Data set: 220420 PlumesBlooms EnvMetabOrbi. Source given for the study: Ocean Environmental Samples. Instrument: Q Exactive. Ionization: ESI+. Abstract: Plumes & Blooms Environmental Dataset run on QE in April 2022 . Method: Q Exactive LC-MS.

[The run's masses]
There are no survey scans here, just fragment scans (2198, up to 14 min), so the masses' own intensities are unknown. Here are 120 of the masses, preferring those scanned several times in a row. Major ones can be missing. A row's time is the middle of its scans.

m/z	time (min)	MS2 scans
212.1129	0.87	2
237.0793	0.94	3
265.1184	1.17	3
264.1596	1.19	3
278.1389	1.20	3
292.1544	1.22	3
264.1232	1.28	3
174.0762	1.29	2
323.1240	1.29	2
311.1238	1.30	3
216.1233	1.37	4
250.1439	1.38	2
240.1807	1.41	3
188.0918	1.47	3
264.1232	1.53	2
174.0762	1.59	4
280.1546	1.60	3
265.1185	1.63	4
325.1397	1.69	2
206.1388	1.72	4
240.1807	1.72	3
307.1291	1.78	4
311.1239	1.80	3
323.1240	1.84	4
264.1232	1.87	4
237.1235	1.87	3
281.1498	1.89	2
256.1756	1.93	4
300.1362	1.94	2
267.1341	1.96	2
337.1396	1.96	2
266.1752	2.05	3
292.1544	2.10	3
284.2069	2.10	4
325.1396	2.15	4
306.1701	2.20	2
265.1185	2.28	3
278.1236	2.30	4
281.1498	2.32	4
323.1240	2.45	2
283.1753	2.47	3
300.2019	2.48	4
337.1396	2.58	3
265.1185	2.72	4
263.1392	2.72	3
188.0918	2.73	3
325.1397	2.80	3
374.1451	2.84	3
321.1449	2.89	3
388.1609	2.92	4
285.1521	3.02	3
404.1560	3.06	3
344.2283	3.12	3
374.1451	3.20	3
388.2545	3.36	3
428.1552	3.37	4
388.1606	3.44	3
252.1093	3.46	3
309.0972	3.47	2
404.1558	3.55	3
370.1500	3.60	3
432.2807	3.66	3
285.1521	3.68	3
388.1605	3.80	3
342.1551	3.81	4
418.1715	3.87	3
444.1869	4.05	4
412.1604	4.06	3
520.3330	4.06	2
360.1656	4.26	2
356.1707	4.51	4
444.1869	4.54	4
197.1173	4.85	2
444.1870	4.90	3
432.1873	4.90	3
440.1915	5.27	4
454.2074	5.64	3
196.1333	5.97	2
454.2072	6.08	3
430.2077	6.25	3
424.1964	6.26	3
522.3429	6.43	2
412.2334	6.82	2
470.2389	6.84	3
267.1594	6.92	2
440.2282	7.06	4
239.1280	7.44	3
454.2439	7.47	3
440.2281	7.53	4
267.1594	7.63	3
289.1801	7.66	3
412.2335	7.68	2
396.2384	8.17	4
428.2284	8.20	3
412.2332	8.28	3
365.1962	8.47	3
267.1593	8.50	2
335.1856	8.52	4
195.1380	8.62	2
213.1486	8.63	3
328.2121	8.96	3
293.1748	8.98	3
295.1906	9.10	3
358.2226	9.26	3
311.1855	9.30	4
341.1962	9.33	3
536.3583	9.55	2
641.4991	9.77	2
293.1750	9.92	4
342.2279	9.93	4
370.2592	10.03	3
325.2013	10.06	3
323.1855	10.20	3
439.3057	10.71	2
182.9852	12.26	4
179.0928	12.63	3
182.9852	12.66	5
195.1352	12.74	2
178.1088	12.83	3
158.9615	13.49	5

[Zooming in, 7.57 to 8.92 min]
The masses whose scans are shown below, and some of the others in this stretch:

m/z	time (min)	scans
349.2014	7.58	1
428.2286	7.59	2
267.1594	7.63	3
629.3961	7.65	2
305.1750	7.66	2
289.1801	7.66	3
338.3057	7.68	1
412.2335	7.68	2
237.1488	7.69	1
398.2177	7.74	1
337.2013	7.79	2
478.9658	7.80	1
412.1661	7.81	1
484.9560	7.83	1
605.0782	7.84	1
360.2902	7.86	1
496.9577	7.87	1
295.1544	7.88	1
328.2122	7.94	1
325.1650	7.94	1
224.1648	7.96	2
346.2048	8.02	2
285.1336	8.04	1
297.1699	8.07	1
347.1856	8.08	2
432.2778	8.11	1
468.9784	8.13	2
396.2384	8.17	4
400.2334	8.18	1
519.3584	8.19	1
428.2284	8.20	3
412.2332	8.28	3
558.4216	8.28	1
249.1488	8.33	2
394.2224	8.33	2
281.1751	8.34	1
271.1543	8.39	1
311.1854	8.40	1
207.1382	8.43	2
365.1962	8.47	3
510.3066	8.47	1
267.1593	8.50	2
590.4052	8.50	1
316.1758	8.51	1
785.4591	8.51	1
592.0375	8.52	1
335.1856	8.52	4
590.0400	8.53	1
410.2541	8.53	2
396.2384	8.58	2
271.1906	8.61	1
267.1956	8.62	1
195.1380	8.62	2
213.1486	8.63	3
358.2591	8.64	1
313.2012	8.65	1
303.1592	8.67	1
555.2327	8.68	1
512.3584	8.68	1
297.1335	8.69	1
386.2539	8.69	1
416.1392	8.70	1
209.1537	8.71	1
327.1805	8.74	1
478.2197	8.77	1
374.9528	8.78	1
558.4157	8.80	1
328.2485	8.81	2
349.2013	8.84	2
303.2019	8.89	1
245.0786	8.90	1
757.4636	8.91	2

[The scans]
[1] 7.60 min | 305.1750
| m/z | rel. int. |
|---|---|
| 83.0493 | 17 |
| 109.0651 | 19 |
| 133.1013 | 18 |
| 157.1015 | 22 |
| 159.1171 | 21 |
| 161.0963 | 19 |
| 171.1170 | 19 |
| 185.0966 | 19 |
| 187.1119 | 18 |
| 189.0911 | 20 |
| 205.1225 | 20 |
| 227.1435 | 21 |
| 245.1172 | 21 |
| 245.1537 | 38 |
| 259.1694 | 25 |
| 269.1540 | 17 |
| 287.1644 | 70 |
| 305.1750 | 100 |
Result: Composition C18H25O4+; not identified further.
Peak assignments: 305.1750: C18H25O4+ precursor; 287.1644: C18H23O3+ loss of H2O; 269.1540: C18H21O2+ loss of 2 H2O; 259.1694: C17H23O2+ loss of CH2O2; 245.1537: C16H21O2+ loss of C2H4O2; 245.1172: C15H17O3+ loss of C3H8O; 227.1435: C16H19O+ loss of C2H6O3; 205.1225: C13H17O2+; 189.0911: C12H13O2+; 187.1119: C13H15O+; 185.0966: C13H13O+; 171.1170: C13H15+; 161.0963: C11H13O+; 159.1171: C12H15+; 157.1015: C12H13+; 109.0651: C7H9O+; 83.0493: C5H7O+

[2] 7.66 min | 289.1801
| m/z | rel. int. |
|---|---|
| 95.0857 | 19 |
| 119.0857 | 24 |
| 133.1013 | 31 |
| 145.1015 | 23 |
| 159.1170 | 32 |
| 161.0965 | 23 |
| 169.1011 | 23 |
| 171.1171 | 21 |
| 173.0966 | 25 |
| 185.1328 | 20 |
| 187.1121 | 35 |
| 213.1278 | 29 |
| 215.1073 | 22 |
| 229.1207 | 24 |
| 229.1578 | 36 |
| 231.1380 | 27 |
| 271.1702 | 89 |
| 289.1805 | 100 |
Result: Composition C18H25O3+; not identified further.
Peak assignments: 289.1805: C18H25O3+ precursor; 271.1702: C18H23O2+ loss of H2O; 231.1380: C15H19O2+ loss of C3H6O; 215.1073: C14H15O2+ loss of C4H10O; 213.1278: C15H17O+ loss of C3H8O2; 187.1121: C13H15O+; 185.1328: C14H17+; 173.0966: C12H13O+; 171.1171: C13H15+; 169.1011: C13H13+; 161.0965: C11H13O+; 159.1170: C12H15+; 119.0857: C9H11+; 95.0857: C7H11+

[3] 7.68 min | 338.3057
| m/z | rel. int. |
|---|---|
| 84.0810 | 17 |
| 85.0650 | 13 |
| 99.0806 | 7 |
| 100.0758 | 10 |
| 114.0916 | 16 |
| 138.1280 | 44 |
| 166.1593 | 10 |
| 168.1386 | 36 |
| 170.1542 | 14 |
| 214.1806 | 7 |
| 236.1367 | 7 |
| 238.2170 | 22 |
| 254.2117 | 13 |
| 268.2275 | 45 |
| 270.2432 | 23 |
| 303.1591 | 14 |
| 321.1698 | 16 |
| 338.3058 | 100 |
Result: Composition C21H40NO2+; not identified further.
Peak assignments: 338.3058: C21H40NO2+ precursor; 270.2432: C16H32NO2+ loss of C5H8; 268.2275: C16H30NO2+ loss of C5H10; 254.2117: C15H28NO2+ loss of C6H12; 238.2170: C15H28NO+; 214.1806: C12H24NO2+; 170.1542: C10H20NO+; 168.1386: C10H18NO+; 166.1593: C11H20N+; 138.1280: C9H16N+; 114.0916: C6H12NO+; 100.0758: C5H10NO+; 99.0806: C6H11O+; 85.0650: C5H9O+; 84.0810: C5H10N+

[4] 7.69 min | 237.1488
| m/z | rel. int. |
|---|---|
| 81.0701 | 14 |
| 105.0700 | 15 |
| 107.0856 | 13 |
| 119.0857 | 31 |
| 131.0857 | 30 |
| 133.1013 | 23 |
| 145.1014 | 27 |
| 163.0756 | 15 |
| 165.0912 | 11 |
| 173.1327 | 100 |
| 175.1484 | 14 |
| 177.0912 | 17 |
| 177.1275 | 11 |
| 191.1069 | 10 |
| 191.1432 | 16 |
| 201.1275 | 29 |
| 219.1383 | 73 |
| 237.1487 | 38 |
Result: Ion C14H21O3+, likely [M+H]+ of C14H20O3; structure open.
Peak assignments: 237.1487: C14H21O3+ precursor; 219.1383: C14H19O2+ loss of H2O; 201.1275: C14H17O+ loss of 2 H2O; 191.1432: C13H19O+ loss of CH2O2; 191.1069: C12H15O2+ loss of C2H6O; 177.1275: C12H17O+ loss of C2H4O2; 177.0912: C11H13O2+ loss of C3H8O; 175.1484: C13H19+ loss of CH2O3; 173.1327: C13H17+ loss of CH2O2 + H2O; 165.0912: C10H13O2+ loss of C4H8O; 163.0756: C10H11O2+ loss of C4H10O; 131.0857: C10H11+; 119.0857: C9H11+; 107.0856: C8H11+; 105.0700: C8H9+; 81.0701: C6H9+

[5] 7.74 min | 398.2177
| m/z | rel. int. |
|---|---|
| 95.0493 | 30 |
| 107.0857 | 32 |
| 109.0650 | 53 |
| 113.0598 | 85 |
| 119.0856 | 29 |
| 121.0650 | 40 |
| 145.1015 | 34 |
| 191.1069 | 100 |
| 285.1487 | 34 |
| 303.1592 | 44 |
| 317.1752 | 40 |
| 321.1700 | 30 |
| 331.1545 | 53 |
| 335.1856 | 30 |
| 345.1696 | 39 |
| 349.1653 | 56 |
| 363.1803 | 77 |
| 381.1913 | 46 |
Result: Ion C20H32NO7+, likely [M+NH4]+ of C20H28O7; structure open.
Peak assignments: 381.1913: C20H29O7+ loss of NH3; 363.1803: C20H27O6+ loss of H2O + NH3; 349.1653: C19H25O6+; 345.1696: C20H25O5+ loss of 2 H2O + NH3; 335.1856: C19H27O5+ loss of CH5NO2; 331.1545: C19H23O5+; 321.1700: C18H25O5+ loss of C2H7NO2; 317.1752: C19H25O4+; 303.1592: C18H23O4+; 285.1487: C18H21O3+; 191.1069: C12H15O2+; 121.0650: C8H9O+; 119.0856: C9H11+; 113.0598: C6H9O2+; 109.0650: C7H9O+; 107.0857: C8H11+; 95.0493: C6H7O+

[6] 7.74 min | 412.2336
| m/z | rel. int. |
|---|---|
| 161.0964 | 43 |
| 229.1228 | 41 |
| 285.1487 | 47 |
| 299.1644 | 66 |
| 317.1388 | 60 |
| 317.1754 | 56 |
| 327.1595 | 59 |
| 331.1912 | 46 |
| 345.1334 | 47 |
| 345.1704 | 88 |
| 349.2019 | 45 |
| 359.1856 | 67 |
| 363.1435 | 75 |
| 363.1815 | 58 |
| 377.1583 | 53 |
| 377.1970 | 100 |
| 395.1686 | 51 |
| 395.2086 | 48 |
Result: Ion C21H34NO7+, likely [M+NH4]+ of C21H30O7; structure open.
Peak assignments: 377.1970: C21H29O6+ loss of H2O + NH3; 363.1815: C20H27O6+; 359.1856: C21H27O5+ loss of 2 H2O + NH3; 349.2019: C20H29O5+ loss of CH5NO2; 345.1704: C20H25O5+; 331.1912: C20H27O4+; 327.1595: C20H23O4+; 317.1754: C19H25O4+; 317.1388: C18H21O5+; 299.1644: C19H23O3+; 285.1487: C18H21O3+; 161.0964: C11H13O+

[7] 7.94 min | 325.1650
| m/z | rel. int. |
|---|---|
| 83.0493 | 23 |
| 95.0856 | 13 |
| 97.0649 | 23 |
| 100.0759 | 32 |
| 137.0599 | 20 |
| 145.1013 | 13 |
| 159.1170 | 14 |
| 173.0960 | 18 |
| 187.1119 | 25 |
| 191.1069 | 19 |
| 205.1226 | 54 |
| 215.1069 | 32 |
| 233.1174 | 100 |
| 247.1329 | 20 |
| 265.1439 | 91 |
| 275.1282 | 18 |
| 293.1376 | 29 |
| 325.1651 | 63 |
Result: Ion C17H25O6+, likely [M+H]+ of C17H24O6; structure open.
Peak assignments: 325.1651: C17H25O6+ precursor; 275.1282: C16H19O4+; 265.1439: C15H21O4+ loss of C2H4O2; 247.1329: C15H19O3+ loss of C2H6O3; 233.1174: C14H17O3+ loss of C3H8O3; 215.1069: C14H15O2+; 205.1226: C13H17O2+; 191.1069: C12H15O2+; 187.1119: C13H15O+; 173.0960: C12H13O+; 159.1170: C12H15+; 137.0599: C8H9O2+; 97.0649: C6H9O+; 95.0856: C7H11+; 83.0493: C5H7O+

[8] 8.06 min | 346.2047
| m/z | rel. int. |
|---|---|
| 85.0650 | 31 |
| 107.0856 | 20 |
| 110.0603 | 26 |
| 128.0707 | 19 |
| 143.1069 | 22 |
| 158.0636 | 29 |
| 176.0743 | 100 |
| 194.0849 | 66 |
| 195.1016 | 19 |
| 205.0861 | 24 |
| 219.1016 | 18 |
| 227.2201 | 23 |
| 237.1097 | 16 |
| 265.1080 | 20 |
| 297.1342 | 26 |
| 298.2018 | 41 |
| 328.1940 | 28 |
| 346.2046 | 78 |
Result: Tentative composition C17H32NO4S+. A better scan would help confirm this.
Peak assignments: 346.2046: C17H32NO4S+ precursor; 328.1940: C17H30NO3S+ loss of H2O; 298.2018: C16H28NO4+ loss of CH4S; 195.1016: C11H15O3+; 194.0849: C7H16NO3S+; 176.0743: C7H14NO2S+; 158.0636: C7H12NOS+; 143.1069: C8H15O2+; 128.0707: C6H10NO2+; 110.0603: C6H8NO+; 107.0856: C8H11+; 85.0650: C5H9O+

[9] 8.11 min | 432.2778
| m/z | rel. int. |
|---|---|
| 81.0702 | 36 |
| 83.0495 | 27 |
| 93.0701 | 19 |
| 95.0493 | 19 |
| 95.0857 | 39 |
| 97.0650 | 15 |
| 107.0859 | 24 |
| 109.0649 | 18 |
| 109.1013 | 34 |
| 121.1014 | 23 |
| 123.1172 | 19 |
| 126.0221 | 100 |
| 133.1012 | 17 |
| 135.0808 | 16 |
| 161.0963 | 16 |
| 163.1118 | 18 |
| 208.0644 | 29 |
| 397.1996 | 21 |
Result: Tentative composition C22H42NO5S+.
Peak assignments: 208.0644: C7H14NO4S+; 163.1118: C11H15O+; 161.0963: C11H13O+; 135.0808: C9H11O+; 126.0221: C2H8NO3S+; 123.1172: C9H15+; 121.1014: C9H13+; 109.1013: C8H13+; 109.0649: C7H9O+; 107.0859: C8H11+; 97.0650: C6H9O+; 95.0857: C7H11+; 95.0493: C6H7O+; 93.0701: C7H9+; 83.0495: C5H7O+; 81.0702: C6H9+

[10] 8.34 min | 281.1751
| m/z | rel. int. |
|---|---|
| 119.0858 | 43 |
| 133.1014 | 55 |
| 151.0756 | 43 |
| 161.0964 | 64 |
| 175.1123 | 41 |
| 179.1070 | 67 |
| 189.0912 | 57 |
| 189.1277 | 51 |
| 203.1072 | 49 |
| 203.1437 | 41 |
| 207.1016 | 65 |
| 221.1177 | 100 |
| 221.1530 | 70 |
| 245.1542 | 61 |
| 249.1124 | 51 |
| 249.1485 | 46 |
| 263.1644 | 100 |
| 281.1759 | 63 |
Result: Ion C16H25O4+, likely [M+H]+ of C16H24O4; structure open.
Peak assignments: 281.1759: C16H25O4+ precursor; 263.1644: C16H23O3+ loss of H2O; 249.1485: C15H21O3+ loss of CH4O; 245.1542: C16H21O2+ loss of 2 H2O; 221.1530: C14H21O2+ loss of C2H4O2; 221.1177: C13H17O3+ loss of C3H8O; 207.1016: C12H15O3+ loss of C4H10O; 203.1437: C14H19O+ loss of C2H6O3; 203.1072: C13H15O2+; 189.1277: C13H17O+ loss of C3H8O3; 179.1070: C11H15O2+; 175.1123: C12H15O+; 161.0964: C11H13O+; 151.0756: C9H11O2+; 119.0858: C9H11+

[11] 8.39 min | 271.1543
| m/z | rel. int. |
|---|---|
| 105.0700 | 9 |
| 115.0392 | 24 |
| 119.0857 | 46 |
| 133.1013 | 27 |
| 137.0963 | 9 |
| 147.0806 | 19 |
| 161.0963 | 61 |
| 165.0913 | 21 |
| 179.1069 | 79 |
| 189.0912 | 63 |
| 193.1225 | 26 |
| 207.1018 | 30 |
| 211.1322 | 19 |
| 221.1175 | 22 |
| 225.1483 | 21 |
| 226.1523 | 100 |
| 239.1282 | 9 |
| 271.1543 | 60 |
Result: Ion C14H23O5+, likely [M+H]+ of C14H22O5; structure open.
Peak assignments: 271.1543: C14H23O5+ precursor; 239.1282: C13H19O4+ loss of CH4O; 225.1483: C13H21O3+ loss of CH2O2; 221.1175: C13H17O3+; 211.1322: C12H19O3+ loss of C2H4O2; 207.1018: C12H15O3+; 193.1225: C12H17O2+ loss of C2H6O3; 189.0912: C12H13O2+; 179.1069: C11H15O2+ loss of C3H8O3; 165.0913: C10H13O2+; 161.0963: C11H13O+; 147.0806: C10H11O+; 137.0963: C9H13O+; 119.0857: C9H11+; 115.0392: C5H7O3+; 105.0700: C8H9+

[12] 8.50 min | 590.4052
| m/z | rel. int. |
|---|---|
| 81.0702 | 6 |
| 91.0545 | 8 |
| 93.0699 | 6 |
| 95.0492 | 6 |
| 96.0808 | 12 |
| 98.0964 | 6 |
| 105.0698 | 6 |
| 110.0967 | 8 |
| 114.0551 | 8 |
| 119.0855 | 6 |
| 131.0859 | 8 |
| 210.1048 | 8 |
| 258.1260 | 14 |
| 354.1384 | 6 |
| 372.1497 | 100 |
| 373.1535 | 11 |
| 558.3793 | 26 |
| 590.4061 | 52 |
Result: Losses from the precursor: CH4O to 558.3793. Small ions: 131.0859 C10H11+, 119.0855 C9H11+, 114.0551 C5H8NO2+, 110.0967 C7H12N+, 105.0698 C8H9+, 98.0964 C6H12N+, 96.0808 C6H10N+, 95.0492 C6H7O+, 93.0699 C7H9+, 91.0545 C7H7+, 81.0702 C6H9+. Formula: undetermined. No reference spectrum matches.

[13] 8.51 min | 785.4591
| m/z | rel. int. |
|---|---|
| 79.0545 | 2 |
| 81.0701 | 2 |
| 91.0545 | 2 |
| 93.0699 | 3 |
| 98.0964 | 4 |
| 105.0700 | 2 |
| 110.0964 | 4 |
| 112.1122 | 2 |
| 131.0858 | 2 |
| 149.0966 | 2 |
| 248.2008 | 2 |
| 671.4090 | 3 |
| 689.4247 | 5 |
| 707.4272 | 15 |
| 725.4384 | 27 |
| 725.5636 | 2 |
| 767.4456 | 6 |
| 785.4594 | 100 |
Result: Losses from the precursor: C2H4O2 to 725.4384. Small ions: 149.0966 C10H13O+, 131.0858 C10H11+, 112.1122 C7H14N+, 110.0964 C7H12N+, 105.0700 C8H9+, 98.0964 C6H12N+, 93.0699 C7H9+, 91.0545 C7H7+, 81.0701 C6H9+, 79.0545 C6H7+. Formula: undetermined. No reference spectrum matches.

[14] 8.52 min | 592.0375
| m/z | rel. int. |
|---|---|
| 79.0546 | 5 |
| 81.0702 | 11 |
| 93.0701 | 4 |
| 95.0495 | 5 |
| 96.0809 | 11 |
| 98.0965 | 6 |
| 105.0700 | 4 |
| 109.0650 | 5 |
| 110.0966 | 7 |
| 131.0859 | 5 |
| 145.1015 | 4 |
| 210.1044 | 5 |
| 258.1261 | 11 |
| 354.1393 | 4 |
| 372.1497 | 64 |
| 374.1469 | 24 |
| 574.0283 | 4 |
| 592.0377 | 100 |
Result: Small ions: 131.0859 C10H11+, 110.0966 C7H12N+, 109.0650 C7H9O+, 105.0700 C8H9+, 98.0965 C6H12N+, 96.0809 C6H10N+, 95.0495 C6H7O+, 93.0701 C7H9+, 81.0702 C6H9+, 79.0546 C6H7+. Formula: undetermined. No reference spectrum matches.

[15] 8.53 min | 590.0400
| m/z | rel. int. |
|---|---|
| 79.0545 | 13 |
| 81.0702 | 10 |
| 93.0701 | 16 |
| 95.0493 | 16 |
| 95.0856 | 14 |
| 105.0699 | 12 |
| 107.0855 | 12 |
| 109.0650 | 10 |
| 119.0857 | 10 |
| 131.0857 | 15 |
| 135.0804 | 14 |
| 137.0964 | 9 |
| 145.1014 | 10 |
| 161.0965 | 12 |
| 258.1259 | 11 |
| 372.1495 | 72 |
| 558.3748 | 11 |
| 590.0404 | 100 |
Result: Small ions: 137.0964 C9H13O+, 135.0804 C9H11O+, 131.0857 C10H11+, 119.0857 C9H11+, 109.0650 C7H9O+, 107.0855 C8H11+, 105.0699 C8H9+, 95.0856 C7H11+, 95.0493 C6H7O+, 93.0701 C7H9+, 81.0702 C6H9+, 79.0545 C6H7+. Formula: undetermined. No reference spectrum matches.

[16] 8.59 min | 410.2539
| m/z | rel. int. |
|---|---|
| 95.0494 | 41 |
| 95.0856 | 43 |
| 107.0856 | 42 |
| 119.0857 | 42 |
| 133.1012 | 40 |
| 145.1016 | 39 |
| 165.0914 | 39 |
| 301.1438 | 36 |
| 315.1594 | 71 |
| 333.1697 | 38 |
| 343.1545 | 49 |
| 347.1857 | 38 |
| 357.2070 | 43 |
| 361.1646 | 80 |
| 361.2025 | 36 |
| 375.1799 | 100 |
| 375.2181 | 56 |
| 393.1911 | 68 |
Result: Ion C22H36NO6+, likely [M+NH4]+ of C22H32O6; structure open.
Peak assignments: 375.2181: C22H31O5+ loss of H2O + NH3; 361.2025: C21H29O5+; 357.2070: C22H29O4+ loss of 2 H2O + NH3; 347.1857: C20H27O5+; 333.1697: C19H25O5+; 315.1594: C19H23O4+; 165.0914: C10H13O2+; 119.0857: C9H11+; 107.0856: C8H11+; 95.0856: C7H11+; 95.0494: C6H7O+

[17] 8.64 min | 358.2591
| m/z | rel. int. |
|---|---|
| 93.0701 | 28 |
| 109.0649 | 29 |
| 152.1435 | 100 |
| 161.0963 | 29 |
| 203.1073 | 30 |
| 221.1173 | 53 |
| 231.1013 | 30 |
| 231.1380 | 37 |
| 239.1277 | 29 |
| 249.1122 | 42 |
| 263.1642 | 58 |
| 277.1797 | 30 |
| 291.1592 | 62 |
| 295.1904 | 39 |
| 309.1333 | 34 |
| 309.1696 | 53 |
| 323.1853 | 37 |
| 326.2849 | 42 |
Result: Tentative composition C19H36NO5+.
Peak assignments: 295.1904: C17H27O4+; 277.1797: C17H25O3+; 263.1642: C16H23O3+; 161.0963: C11H13O+; 152.1435: C10H18N+; 109.0649: C7H9O+; 93.0701: C7H9+

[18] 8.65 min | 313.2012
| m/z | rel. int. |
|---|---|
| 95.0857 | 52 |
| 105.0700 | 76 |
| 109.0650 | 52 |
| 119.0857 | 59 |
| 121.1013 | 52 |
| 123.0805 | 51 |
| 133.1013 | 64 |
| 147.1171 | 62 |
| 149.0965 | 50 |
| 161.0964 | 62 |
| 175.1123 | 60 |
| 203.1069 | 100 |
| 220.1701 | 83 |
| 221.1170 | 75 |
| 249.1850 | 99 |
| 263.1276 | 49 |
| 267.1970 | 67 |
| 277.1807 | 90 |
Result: Tentative composition C17H29O5+.
Peak assignments: 277.1807: C17H25O3+ loss of 2 H2O; 249.1850: C16H25O2+ loss of CH2O2 + H2O; 161.0964: C11H13O+; 149.0965: C10H13O+; 147.1171: C11H15+; 123.0805: C8H11O+; 121.1013: C9H13+; 119.0857: C9H11+; 109.0650: C7H9O+; 105.0700: C8H9+; 95.0857: C7H11+

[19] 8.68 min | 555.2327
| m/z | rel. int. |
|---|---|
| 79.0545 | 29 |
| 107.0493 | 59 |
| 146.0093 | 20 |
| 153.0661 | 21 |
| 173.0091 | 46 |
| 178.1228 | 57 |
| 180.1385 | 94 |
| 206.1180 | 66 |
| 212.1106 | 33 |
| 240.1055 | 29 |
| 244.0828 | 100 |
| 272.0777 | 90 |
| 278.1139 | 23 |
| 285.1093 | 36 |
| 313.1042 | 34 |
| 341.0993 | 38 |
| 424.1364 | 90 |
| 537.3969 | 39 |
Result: Tentatively CC=C1NC(=O)C2CCSSCCC=CC(CC(=O)NC(C(C)C)C(=O)N2)OC(=O)C(C(C)C)NC1=O or a related isomer (C25H38N4O6S2, [M+H]+).
Peak assignments: 424.1364: C19H26N3O4S2+; 341.0993: C15H21N2O3S2+; 278.1139: C13H16N3O4+; 272.0777: C12H18NO2S2+; 240.1055: C12H18NO2S+; 212.1106: C11H18NOS+; 206.1180: C12H16NO2+; 180.1385: C11H18NO+; 178.1228: C11H16NO+; 153.0661: C7H9N2O2+; 107.0493: C7H7O+; 79.0545: C6H7+

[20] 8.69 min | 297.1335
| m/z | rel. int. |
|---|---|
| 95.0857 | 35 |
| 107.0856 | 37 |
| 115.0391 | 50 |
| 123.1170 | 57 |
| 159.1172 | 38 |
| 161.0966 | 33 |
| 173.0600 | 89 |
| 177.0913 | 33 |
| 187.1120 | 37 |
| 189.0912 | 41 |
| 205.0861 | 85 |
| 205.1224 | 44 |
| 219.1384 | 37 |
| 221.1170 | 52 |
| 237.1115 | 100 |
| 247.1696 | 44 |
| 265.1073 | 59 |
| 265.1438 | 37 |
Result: Ion C15H21O6+, likely [M+H]+ of C15H20O6; structure open.
Peak assignments: 265.1073: C14H17O5+ loss of CH4O; 237.1115: C13H17O4+ loss of C2H4O2; 221.1170: C13H17O3+ loss of C2H4O3; 219.1384: C14H19O2+ loss of CH2O4; 205.1224: C13H17O2+ loss of C2H4O4; 205.0861: C12H13O3+ loss of C3H8O3; 189.0912: C12H13O2+; 187.1120: C13H15O+; 177.0913: C11H13O2+; 161.0966: C11H13O+; 159.1172: C12H15+; 123.1170: C9H15+; 115.0391: C5H7O3+; 107.0856: C8H11+; 95.0857: C7H11+

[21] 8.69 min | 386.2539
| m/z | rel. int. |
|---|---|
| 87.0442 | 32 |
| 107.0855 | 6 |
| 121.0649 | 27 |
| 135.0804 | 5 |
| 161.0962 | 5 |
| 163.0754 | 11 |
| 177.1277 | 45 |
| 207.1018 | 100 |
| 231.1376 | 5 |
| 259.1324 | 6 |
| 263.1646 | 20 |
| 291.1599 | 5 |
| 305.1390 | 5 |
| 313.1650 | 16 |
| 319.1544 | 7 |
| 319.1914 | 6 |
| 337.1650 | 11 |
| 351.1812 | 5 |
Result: Likely Cc1cc(CCC(=O)OCCOCCOCCO)cc(C(C)(C)C)c1O (C20H32O6, [M+NH4]+). Class: Benzene and substituted derivatives.
Peak assignments: 319.1914: C19H27O4+; 313.1650: C16H25O6+ (piece *c1cc(CCC(=O)OCCOCCOCCO)cc(C)c1O); 291.1599: C17H23O4+; 207.1018: C12H15O3+; 177.1277: C12H17O+ (piece *Cc1cc(C)c(O)c(C(C)(C)C)c1); 163.0754: C10H11O2+; 161.0962: C11H13O+; 135.0804: C9H11O+; 121.0649: C8H9O+; 107.0855: C8H11+; 87.0442: C4H7O2+
Candidates for C20H32O6 [M+NH4]+, with the chance of each: Cc1cc(CCC(=O)OCCOCCOCCO)cc(C(C)(C)C)c1O, p=76%; other, p=24%

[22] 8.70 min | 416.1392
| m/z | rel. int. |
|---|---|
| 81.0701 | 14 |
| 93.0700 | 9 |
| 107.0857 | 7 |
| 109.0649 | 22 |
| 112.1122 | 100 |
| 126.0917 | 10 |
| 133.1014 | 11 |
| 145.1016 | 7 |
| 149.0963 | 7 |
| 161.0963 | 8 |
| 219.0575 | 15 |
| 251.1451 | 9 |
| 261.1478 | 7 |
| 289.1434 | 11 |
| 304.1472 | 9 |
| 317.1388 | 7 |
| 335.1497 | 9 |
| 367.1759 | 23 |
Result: Ion C20H28Cl2NO4+, likely [M+H]+ of C20H27Cl2NO4; structure open. A better scan would help confirm this.
Peak assignments: 304.1472: C18H23ClNO+; 289.1434: C17H21O4+; 219.0575: C13H12ClO+; 161.0963: C11H13O+; 149.0963: C10H13O+; 126.0917: C7H12NO+; 112.1122: C7H14N+; 109.0649: C7H9O+; 107.0857: C8H11+; 93.0700: C7H9+; 81.0701: C6H9+

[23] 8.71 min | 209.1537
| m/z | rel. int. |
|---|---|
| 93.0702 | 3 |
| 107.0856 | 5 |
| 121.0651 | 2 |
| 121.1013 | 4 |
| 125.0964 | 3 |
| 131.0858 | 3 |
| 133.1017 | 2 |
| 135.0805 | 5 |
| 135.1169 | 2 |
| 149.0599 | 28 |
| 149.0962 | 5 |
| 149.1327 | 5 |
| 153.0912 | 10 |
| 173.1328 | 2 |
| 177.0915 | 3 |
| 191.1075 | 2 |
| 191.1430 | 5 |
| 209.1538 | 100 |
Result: Composition C13H21O2+; not identified further. May be an in-source fragment.
Peak assignments: 209.1538: C13H21O2+ precursor; 191.1430: C13H19O+ loss of H2O; 173.1328: C13H17+ loss of 2 H2O; 153.0912: C9H13O2+ loss of C4H8; 149.1327: C11H17+ loss of C2H4O2; 149.0962: C10H13O+ loss of C3H8O; 135.1169: C10H15+ loss of C3H6O2; 135.0805: C9H11O+ loss of C4H10O; 131.0858: C10H11+; 125.0964: C8H13O+ loss of C5H8O; 121.1013: C9H13+ loss of C4H8O2; 121.0651: C8H9O+ loss of C5H12O; 107.0856: C8H11+; 93.0702: C7H9+

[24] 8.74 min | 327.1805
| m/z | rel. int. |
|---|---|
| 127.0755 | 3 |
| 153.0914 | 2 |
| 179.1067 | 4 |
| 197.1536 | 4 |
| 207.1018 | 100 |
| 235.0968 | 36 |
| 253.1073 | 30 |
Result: Ion C17H27O6+, likely [M+H]+ of C17H26O6; structure open.
Peak assignments: 253.1073: C13H17O5+ loss of C4H10O; 207.1018: C12H15O3+; 197.1536: C12H21O2+

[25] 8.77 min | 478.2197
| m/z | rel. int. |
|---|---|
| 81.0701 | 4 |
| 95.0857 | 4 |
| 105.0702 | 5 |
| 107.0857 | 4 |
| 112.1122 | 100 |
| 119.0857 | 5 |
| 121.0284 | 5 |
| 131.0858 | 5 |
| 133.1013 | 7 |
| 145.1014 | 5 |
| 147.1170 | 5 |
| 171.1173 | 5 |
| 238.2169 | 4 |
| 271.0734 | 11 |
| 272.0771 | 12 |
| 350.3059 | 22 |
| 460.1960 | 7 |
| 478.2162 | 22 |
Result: Small ions: 131.0858 C10H11+, 112.1122 C7H14N+, 105.0702 C8H9+. Formula candidates: C21H37NO9P+, score 0.10. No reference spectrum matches.

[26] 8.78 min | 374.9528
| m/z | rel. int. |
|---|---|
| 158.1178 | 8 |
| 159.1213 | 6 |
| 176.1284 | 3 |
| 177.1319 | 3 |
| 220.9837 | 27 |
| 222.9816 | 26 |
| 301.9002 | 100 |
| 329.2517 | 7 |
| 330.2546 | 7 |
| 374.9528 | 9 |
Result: Small ions: 158.1178 C8H16NO2+. Formula candidates: C16H9BrClN2O2+, score 0.13. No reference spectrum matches.

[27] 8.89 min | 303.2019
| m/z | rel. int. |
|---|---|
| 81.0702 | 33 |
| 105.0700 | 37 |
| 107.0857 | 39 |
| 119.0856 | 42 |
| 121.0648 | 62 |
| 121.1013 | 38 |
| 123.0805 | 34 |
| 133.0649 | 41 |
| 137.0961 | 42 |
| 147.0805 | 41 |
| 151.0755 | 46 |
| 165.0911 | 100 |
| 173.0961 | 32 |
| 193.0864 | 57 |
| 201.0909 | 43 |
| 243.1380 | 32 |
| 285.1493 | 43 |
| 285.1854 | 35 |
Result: Small ions: 81.0702 C6H9+. Formula: undetermined. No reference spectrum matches.

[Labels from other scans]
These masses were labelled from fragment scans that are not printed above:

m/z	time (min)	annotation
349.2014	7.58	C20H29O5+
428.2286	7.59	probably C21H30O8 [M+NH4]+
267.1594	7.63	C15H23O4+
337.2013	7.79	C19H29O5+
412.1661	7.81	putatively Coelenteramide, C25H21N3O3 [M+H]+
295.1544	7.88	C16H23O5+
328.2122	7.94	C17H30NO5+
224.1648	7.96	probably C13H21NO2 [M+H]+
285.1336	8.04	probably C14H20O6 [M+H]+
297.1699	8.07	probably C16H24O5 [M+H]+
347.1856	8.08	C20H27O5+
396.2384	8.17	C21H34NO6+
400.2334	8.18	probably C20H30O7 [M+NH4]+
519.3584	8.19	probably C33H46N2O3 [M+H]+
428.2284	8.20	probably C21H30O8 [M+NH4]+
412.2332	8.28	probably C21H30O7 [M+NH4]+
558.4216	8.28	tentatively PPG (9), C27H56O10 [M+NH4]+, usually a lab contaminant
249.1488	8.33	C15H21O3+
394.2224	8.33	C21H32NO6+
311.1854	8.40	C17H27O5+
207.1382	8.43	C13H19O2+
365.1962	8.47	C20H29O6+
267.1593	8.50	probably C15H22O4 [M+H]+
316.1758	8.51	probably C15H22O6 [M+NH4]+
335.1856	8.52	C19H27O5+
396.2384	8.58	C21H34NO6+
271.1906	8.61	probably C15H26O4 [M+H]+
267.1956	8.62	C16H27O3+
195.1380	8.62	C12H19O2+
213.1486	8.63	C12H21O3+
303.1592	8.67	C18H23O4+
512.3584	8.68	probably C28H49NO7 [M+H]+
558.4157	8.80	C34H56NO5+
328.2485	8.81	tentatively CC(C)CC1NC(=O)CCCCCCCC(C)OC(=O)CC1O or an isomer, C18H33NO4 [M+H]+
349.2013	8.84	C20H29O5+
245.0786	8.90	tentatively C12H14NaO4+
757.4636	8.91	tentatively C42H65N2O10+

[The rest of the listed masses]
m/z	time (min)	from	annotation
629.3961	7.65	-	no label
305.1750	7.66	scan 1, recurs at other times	C18H25O4+ (perhaps background, or a peak's tail)
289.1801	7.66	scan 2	C18H25O3+
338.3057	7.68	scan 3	C21H40NO2+
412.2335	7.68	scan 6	probably C21H30O7 [M+NH4]+
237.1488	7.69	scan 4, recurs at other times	probably C14H20O3 [M+H]+ (perhaps background, or a peak's tail)
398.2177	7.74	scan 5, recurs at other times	probably C20H28O7 [M+NH4]+ (perhaps background, or a peak's tail)
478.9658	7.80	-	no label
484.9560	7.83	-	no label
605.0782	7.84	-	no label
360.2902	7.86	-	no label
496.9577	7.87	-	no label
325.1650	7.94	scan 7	probably C17H24O6 [M+H]+
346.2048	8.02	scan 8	tentatively C17H32NO4S+
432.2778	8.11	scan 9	tentatively C22H42NO5S+
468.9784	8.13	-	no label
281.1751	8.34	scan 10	probably C16H24O4 [M+H]+
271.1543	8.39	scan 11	probably C14H22O5 [M+H]+
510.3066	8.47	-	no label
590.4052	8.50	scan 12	no label
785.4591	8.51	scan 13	no label
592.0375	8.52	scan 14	no label
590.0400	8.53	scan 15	no label
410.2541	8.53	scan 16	probably C22H32O6 [M+NH4]+
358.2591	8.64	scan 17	tentatively C19H36NO5+
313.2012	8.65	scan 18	tentatively C17H29O5+
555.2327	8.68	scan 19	tentatively CC=C1NC(=O)C2CCSSCCC=CC(CC(=O)NC(C(C)C)C(=O)N2)OC(=O)C(C(C)C)NC1=O or an isomer, C25H38N4O6S2 [M+H]+
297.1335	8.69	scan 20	probably C15H20O6 [M+H]+
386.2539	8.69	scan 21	likely Cc1cc(CCC(=O)OCCOCCOCCO)cc(C(C)(C)C)c1O, C20H32O6 [M+NH4]+, usually a lab contaminant
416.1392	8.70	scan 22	probably C20H27Cl2NO4 [M+H]+
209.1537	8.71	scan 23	C13H21O2+
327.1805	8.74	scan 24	probably C17H26O6 [M+H]+
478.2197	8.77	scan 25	no label
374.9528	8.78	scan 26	no label
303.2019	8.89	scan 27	no label